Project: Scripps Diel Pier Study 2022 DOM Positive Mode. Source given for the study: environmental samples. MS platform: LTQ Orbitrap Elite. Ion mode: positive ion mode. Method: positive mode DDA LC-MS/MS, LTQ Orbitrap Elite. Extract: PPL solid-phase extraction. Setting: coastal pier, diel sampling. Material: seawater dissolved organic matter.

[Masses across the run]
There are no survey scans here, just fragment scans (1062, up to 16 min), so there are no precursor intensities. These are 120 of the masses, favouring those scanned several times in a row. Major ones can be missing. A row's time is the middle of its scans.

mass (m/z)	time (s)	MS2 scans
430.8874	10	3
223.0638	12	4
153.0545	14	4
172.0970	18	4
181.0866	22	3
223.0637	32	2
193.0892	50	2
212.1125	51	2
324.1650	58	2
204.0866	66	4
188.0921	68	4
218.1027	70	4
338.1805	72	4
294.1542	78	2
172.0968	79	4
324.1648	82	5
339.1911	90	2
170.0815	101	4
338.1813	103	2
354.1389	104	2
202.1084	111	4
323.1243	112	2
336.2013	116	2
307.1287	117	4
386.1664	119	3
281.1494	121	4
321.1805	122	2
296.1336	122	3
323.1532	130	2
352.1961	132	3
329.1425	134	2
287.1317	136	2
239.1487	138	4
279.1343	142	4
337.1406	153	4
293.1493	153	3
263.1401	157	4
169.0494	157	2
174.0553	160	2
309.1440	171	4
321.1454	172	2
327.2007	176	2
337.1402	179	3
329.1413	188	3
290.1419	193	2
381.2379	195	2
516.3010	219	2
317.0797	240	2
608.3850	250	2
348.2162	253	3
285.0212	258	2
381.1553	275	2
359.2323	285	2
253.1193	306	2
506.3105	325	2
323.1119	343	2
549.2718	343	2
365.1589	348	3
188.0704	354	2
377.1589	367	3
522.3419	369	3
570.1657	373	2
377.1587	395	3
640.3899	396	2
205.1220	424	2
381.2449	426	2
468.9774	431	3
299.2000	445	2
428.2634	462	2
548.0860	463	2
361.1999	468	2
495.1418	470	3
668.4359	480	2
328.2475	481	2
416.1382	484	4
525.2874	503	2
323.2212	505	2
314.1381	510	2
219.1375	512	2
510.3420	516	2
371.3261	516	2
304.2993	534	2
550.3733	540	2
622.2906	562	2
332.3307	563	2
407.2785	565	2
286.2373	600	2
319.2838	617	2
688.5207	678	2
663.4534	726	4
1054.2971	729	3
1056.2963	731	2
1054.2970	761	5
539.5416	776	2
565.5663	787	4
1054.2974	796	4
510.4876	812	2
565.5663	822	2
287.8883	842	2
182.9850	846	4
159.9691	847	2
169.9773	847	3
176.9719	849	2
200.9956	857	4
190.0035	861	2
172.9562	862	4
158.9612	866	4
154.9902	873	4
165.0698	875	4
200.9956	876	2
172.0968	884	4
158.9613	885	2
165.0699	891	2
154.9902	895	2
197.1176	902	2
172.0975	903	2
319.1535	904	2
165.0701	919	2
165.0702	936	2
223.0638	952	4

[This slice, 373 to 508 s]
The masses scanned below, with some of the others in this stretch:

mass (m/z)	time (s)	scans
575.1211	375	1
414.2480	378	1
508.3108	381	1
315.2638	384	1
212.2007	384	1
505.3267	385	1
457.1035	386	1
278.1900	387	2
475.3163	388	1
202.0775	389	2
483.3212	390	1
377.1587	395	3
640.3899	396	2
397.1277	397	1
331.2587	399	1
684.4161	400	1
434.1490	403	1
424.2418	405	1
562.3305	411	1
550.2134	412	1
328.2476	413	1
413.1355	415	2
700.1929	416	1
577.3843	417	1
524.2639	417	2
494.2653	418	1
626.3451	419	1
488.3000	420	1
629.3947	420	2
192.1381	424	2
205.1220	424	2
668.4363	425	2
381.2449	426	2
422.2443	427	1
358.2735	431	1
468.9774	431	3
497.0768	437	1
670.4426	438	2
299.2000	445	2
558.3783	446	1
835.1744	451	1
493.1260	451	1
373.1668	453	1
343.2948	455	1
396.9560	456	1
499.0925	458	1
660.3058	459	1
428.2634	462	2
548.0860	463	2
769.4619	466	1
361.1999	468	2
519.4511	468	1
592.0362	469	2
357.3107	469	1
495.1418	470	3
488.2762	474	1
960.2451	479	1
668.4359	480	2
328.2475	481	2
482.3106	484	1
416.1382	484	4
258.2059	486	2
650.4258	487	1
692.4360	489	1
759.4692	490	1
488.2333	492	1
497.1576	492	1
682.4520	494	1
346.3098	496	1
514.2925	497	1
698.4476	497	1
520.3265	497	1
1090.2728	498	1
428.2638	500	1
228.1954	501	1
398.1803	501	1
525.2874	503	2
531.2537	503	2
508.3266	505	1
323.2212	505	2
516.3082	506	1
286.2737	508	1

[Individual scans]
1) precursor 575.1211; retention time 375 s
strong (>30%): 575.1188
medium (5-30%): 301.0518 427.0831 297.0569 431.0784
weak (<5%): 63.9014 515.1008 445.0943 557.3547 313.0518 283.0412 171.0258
Ion C21H28NaO17+, likely [M+Na]+ of C21H28O17; structure open. (p = 0.85).
Fragment ions:
  575.1188 = precursor
  515.1008 = C21H23O15+
  445.0943 = C16H22NaO13+ (loss of C5H6O4)
  431.0784 = C15H20NaO13+ (loss of C6H8O4)
  427.0831 = C16H20NaO12+ (loss of C5H8O5)
  313.0518 = C11H14NaO9+
  301.0518 = C10H14NaO9+
  297.0569 = C11H14NaO8+
  283.0412 = C10H12NaO8+
  171.0258 = C5H8NaO5+

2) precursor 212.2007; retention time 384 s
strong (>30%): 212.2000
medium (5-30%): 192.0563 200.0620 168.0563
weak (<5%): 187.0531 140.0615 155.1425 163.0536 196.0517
Tentative composition C13H26NO+. The call may need more than this one scan.

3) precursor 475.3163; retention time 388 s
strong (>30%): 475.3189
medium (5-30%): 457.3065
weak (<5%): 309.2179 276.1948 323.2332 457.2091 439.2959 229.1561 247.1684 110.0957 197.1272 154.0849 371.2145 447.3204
Precursor loses CO to 447.3204. By mass alone: 110.0957 C7H12N+.

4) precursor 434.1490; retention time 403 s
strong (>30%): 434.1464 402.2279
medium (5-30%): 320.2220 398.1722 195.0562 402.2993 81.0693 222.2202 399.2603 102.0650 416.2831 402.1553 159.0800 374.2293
Precursor loses HCl to 398.1722. By mass alone: 81.0693 C6H9+.

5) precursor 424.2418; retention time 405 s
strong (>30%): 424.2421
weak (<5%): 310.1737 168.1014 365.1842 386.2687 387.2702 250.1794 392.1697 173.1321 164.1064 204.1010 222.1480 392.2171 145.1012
By mass alone: 173.1321 C13H17+, 168.1014 C9H14NO2+, 164.1064 C10H14NO+.

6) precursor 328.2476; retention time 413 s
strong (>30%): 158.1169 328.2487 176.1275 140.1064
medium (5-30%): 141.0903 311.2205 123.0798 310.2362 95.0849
[M+H]+ of C18H33NO4; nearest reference CC(C)CC1NC(=O)CCCCCCCC(C)OC(=O)CC1O, or a close isomer.
Fragment ions:
  328.2487 = precursor
  310.2362 = C18H32NO3+ (loss of H2O)
  176.1275 = C8H18NO3+ (loss of C10H16O)
  158.1169 = C8H16NO2+ (loss of C10H18O2)
  140.1064 = C8H14NO+ (loss of C10H20O3)
  123.0798 = C8H11O+

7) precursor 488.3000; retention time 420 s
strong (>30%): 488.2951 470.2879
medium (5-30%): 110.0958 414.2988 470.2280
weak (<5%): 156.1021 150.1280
Precursor loses H2O to 470.2879, C2H2O3 to 414.2988. By mass alone: 110.0958 C7H12N+.

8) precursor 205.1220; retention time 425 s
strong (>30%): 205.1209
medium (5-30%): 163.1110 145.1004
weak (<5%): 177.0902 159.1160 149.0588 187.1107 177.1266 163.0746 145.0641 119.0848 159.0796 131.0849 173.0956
Ion formula C13H17O2+; adduct and structure open. (p = 1.00).
Fragment ions:
  205.1209 = precursor
  187.1107 = C13H15O+ (loss of H2O)
  177.1266 = C12H17O+ (loss of CO)
  177.0902 = C11H13O2+ (loss of C2H4)
  173.0956 = C12H13O+ (loss of CH4O)
  163.1110 = C11H15O+ (loss of C2H2O)
  163.0746 = C10H11O2+ (loss of C3H6)
  159.1160 = C12H15+ (loss of CH2O2)
  159.0796 = C11H11O+ (loss of C2H6O)
  149.0588 = C9H9O2+ (loss of C4H8)
  145.1004 = C11H13+ (loss of C2H4O2)
  145.0641 = C10H9O+ (loss of C3H8O)
  131.0849 = C10H11+ (loss of C3H6O2)
  119.0848 = C9H11+ (loss of C4H6O2)

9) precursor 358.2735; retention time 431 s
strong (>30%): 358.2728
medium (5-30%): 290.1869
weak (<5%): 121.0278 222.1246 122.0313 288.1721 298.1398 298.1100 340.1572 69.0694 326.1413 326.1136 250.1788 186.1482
Tentative composition C23H36NO2+. This scan alone may not settle the call.

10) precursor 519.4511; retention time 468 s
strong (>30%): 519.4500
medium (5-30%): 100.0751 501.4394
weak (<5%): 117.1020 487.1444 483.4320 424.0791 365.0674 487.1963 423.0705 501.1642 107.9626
Tentative composition C32H59N2O3+. (p = 0.75).
Structure candidates for C32H58N2O3 [M+H]+, most likely first:
  CC(C)CCCC(C)C1CCC2C3CC(C(CCCN)C(N)=O)C4(O)CC(O)CCC4(C)C3CCC12C: 12%
  none of these: 88%
Fragment ions:
  519.4500 = precursor
  501.4394 = C32H57N2O2+ (loss of H2O)
  117.1020 = C5H13N2O+
  100.0751 = C5H10NO+

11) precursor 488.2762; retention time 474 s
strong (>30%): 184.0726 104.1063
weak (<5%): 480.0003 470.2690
LPC 16:4, C24H42NO7P, [M+H]+; lysophosphatidylcholine by its class-specific fragments.
Fragment ions:
  184.0726 = C5H15NO4P+
  104.1063 = C5H14NO+

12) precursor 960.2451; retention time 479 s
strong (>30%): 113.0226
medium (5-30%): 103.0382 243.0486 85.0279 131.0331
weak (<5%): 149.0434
Tentative composition C36H50NO29+. (p = 0.64).
Fragment ions:
  243.0486 = C10H11O7+
  149.0434 = C5H9O5+
  131.0331 = C5H7O4+
  113.0226 = C5H5O3+
  103.0382 = C4H7O3+
  85.0279 = C4H5O2+

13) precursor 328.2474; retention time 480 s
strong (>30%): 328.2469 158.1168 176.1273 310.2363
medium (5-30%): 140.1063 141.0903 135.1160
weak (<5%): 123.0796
C18H33NO4, [M+H]+: CC(C)CC1NC(=O)CCCCCCCC(C)OC(=O)CC1O or an isomer (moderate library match).
Fragment ions:
  328.2469 = precursor
  310.2363 = C18H32NO3+ (loss of H2O)
  176.1273 = C8H18NO3+ (loss of C10H16O)
  158.1168 = C8H16NO2+ (loss of C10H18O2)
  140.1063 = C8H14NO+ (loss of C10H20O3)
  135.1160 = C10H15+ (loss of C8H19NO4)
  123.0796 = C8H11O+

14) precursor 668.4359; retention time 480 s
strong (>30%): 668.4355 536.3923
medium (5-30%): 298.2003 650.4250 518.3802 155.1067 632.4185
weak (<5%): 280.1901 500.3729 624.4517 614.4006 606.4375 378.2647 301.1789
Tentative composition C36H62NO10+. This scan alone may not settle the call. (p = 0.90).
Fragment ions:
  668.4355 = precursor
  650.4250 = C36H60NO9+ (loss of H2O)
  536.3923 = C31H54NO6+ (loss of C5H8O4)
  500.3729 = C31H50NO4+ (loss of C5H12O6)
  301.1789 = C19H25O3+
  298.2003 = C16H28NO4+
  280.1901 = C16H26NO3+
  155.1067 = C9H15O2+

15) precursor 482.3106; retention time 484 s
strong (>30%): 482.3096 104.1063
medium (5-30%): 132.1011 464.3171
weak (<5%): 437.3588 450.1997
By mass alone: 132.1011 C6H14NO2+, 104.1063 C5H14NO+. Tentative formulas, best first: C26H44NO7+, score 0.35.

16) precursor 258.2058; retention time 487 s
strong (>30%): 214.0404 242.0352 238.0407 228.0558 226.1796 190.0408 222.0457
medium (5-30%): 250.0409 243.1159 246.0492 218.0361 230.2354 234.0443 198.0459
Ion formula C14H28NO3+; adduct and structure open. This scan alone may not settle the call.

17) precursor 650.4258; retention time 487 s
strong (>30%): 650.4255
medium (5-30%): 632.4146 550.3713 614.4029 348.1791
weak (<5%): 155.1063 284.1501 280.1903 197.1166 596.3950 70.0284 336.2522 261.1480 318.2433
Precursor loses H2O to 632.4146, 2 H2O to 614.4029. By mass alone: 155.1063 C9H15O2+, 70.0284 C3H4NO+.

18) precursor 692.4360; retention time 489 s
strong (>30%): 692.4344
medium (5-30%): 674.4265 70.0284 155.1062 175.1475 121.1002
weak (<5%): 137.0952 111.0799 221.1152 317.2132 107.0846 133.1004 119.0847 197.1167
Tentative composition C38H62NO10+. (p = 0.57).
Fragment ions:
  692.4344 = precursor
  317.2132 = C23H27N+•
  197.1167 = C11H17O3+
  175.1475 = C13H19+
  155.1062 = C9H15O2+
  137.0952 = C9H13O+
  133.1004 = C10H13+
  121.1002 = C9H13+
  119.0847 = C9H11+
  111.0799 = C7H11O+
  107.0846 = C8H11+
  70.0284 = C3H4NO+

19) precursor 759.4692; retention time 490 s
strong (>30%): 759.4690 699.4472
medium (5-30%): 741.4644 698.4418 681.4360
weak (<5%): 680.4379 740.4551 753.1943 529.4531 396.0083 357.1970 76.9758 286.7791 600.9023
Tentative composition C42H65N2O10+. The selected precursor is its M+2 isotope peak.

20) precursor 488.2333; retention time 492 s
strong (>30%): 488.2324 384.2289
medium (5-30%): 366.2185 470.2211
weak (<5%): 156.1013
Precursor loses H2O to 470.2211. By mass alone: 156.1013 C8H14NO2+.

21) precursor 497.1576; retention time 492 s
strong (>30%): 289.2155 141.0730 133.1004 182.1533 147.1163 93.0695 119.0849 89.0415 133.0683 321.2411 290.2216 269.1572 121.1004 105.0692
By mass alone: 147.1163 C11H15+, 133.1004 C10H13+, 121.1004 C9H13+, 119.0849 C9H11+, 105.0692 C8H9+, 93.0695 C7H9+.

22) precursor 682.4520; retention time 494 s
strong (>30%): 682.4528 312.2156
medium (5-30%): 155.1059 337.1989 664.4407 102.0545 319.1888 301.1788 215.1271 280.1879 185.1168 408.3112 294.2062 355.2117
Precursor loses H2O to 664.4407. By mass alone: 155.1059 C9H15O2+, 102.0545 C4H8NO2+.

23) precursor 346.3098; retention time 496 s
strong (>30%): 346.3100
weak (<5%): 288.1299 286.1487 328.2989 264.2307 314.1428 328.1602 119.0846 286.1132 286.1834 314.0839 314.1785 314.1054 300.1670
Tentative composition C23H40NO+. This scan alone may not settle the call.

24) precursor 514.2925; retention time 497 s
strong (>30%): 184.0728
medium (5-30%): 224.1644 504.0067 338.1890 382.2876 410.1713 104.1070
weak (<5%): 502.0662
[M+H]+ of LPC 18:5, C26H44NO7P (rule-based lipid annotation).
Fragment ions:
  224.1644 = C13H22NO2+
  184.0728 = C5H15NO4P+
  104.1070 = C5H14NO+

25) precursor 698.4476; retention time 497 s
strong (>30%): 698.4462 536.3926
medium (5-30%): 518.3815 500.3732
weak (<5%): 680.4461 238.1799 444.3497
Tentative composition C37H64NO11+. This scan alone may not settle the call. (p = 0.82).
Fragment ions:
  698.4462 = precursor
  536.3926 = C31H54NO6+ (loss of C6H10O5)
  518.3815 = C31H52NO5+ (loss of C6H12O6)
  238.1799 = C14H24NO2+

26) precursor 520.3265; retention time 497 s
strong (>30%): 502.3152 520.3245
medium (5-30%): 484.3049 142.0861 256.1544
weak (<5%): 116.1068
Tentative composition C29H46NO7+. (p = 0.85).
Fragment ions:
  520.3245 = precursor
  502.3152 = C29H44NO6+ (loss of H2O)
  484.3049 = C29H42NO5+ (loss of 2 H2O)
  142.0861 = C7H12NO2+
  116.1068 = C6H14NO+

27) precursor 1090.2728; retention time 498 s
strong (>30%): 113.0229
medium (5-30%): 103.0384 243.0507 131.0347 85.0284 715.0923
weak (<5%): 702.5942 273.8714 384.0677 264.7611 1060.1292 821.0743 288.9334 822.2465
By mass alone: 113.0229 C5H5O3+, 103.0384 C4H7O3+, 85.0284 C4H5O2+.

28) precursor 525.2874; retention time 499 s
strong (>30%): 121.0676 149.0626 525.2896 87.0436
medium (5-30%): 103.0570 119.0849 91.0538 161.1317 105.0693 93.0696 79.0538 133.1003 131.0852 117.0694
Tentative formulas, best first: C28H45O7S+, score 0.85. Top candidate: [M+H]+ of C28H44O7S. Assuming C28H45O7S+: fragments: 161.1317 C12H17+, 149.0626 C6H13O2S+, 133.1003 C10H13+, 131.0852 C10H11+, 121.0676 C5H13OS+, 119.0849 C9H11+, 117.0694 C9H9+, 105.0693 C8H9+, 103.0570 C5H11S+, 93.0696 C7H9+, 91.0538 C7H7+, 87.0436 C4H7O2+, 79.0538 C6H7+.

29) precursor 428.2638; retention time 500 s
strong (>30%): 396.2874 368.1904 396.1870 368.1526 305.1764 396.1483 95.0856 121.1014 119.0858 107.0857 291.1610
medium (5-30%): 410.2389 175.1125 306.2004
Tentative composition C22H38NO7+.

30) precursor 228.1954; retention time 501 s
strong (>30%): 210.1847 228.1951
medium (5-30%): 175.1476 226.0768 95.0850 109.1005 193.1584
Ion C13H26NO2+, likely [M+H]+ of C13H25NO2; structure open. (p = 0.86).
Structure candidates for C13H25NO2 [M+H]+, most likely first:
  13-aminotridec-8-enoic acid, NCCCCC=CCCCCCCC(=O)O: 41%
  none of these: 59%
Fragment ions:
  228.1951 = precursor
  210.1847 = C13H24NO+ (loss of H2O)
  193.1584 = C13H21O+ (loss of H2O + NH3)
  175.1476 = C13H19+ (loss of 2 H2O + NH3)
  109.1005 = C8H13+ (loss of C5H13NO2)
  95.0850 = C7H11+ (loss of C6H15NO2)

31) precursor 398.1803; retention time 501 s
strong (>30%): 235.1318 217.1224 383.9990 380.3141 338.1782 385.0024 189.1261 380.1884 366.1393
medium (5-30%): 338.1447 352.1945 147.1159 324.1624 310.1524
By mass alone: 147.1159 C11H15+.

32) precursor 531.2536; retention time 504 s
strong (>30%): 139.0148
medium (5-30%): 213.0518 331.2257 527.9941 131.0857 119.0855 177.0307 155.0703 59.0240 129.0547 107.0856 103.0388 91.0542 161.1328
By mass alone: 119.0855 C9H11+, 103.0388 C4H7O3+, 91.0542 C7H7+.

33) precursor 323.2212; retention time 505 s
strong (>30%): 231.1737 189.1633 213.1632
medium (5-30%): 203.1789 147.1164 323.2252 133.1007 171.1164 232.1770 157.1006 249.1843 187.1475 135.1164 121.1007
Ion formula C19H31O4+; adduct and structure open. (p = 1.00).
Fragment ions:
  249.1843 = C16H25O2+ (loss of C3H6O2)
  231.1737 = C16H23O+ (loss of C3H8O3)
  213.1632 = C16H21+
  203.1789 = C15H23+ (loss of C4H8O4)
  189.1633 = C14H21+ (loss of C5H10O4)
  187.1475 = C14H19+ (loss of C5H12O4)
  171.1164 = C13H15+
  157.1006 = C12H13+
  147.1164 = C11H15+ (loss of C8H16O4)
  135.1164 = C10H15+ (loss of C9H16O4)
  133.1007 = C10H13+ (loss of C9H18O4)
  121.1007 = C9H13+

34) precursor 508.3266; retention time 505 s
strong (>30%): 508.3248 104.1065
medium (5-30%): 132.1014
Tentatively CCC=CCC=CCC=CCC=CCC=CCC(=O)OCC(O)COC(OCC[N+](C)(C)C)C(=O)[O-] or a related isomer (C28H45NO7, [M+H]+). This scan alone may not settle the call. (p = 0.66).
Fragment ions:
  508.3248 = precursor
  132.1014 = C6H14NO2+
  104.1065 = C5H14NO+

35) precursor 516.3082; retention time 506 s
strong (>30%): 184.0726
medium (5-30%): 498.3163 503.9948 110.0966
Lipid: LPC 18:4 (C26H46NO7P, [M+H]+).
Fragment ions:
  184.0726 = C5H15NO4P+
  110.0966 = C7H12N+

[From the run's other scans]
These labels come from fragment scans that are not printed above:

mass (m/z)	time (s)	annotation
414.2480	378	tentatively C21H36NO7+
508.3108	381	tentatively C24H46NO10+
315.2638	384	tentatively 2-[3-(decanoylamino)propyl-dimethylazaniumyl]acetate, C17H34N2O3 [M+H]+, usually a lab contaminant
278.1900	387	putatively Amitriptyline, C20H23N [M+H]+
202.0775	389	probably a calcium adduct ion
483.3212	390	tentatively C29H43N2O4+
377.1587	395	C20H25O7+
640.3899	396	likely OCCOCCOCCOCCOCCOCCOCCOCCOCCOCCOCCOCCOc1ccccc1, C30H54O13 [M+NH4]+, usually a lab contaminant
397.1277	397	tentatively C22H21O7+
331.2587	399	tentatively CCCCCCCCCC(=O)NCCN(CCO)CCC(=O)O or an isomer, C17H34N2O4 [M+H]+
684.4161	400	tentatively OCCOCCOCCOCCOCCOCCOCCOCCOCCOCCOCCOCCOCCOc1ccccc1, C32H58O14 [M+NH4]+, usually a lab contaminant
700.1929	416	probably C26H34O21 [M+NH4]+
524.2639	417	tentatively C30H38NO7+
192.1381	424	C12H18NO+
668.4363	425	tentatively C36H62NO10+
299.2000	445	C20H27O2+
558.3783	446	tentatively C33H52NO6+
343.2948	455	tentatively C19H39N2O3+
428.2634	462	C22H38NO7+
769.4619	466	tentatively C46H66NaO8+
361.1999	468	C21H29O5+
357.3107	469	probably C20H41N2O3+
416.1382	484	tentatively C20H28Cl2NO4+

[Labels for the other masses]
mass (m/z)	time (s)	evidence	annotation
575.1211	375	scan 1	probably C21H28O17 [M+Na]+
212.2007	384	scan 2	tentatively C13H26NO+
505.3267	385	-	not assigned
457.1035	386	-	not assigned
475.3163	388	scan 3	not assigned
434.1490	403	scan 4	not assigned
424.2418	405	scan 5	not assigned
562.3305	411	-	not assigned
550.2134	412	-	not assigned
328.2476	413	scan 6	tentatively CC(C)CC1NC(=O)CCCCCCCC(C)OC(=O)CC1O or an isomer, C18H33NO4 [M+H]+
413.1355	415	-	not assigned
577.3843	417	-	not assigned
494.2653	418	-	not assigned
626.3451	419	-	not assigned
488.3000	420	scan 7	not assigned
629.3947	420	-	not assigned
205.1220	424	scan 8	C13H17O2+
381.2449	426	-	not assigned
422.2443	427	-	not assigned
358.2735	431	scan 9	tentatively C23H36NO2+
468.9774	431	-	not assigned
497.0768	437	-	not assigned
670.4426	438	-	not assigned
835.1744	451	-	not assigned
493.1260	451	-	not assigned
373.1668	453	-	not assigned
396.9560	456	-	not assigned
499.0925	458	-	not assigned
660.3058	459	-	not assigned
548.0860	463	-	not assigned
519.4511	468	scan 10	tentatively C32H59N2O3+
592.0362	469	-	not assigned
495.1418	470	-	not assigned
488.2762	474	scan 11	LPC 16:4, C24H42NO7P [M+H]+
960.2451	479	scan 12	tentatively C36H50NO29+
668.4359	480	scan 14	tentatively C36H62NO10+
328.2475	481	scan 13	tentatively CC(C)CC1NC(=O)CCCCCCCC(C)OC(=O)CC1O or an isomer, C18H33NO4 [M+H]+
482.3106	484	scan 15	not assigned
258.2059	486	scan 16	probably C14H28NO3+
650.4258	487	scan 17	not assigned
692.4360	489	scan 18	tentatively C38H62NO10+
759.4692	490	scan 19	perhaps an isotope peak of C42H65N2O10+
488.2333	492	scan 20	not assigned
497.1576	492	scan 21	not assigned
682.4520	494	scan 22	not assigned
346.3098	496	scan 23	tentatively C23H40NO+
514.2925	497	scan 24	LPC 18:5, C26H44NO7P [M+H]+
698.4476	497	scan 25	tentatively C37H64NO11+
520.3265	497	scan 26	tentatively C29H46NO7+
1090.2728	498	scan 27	not assigned
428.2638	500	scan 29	tentatively C22H38NO7+
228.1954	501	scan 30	probably C13H25NO2 [M+H]+
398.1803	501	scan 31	not assigned
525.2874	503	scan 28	not assigned
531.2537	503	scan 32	not assigned
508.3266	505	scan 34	tentatively CCC=CCC=CCC=CCC=CCC=CCC(=O)OCC(O)COC(OCC[N+](C)(C)C)C(=O)[O-] or an isomer, C28H45NO7 [M+H]+
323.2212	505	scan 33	C19H31O4+
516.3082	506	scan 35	LPC 18:4, C26H46NO7P [M+H]+
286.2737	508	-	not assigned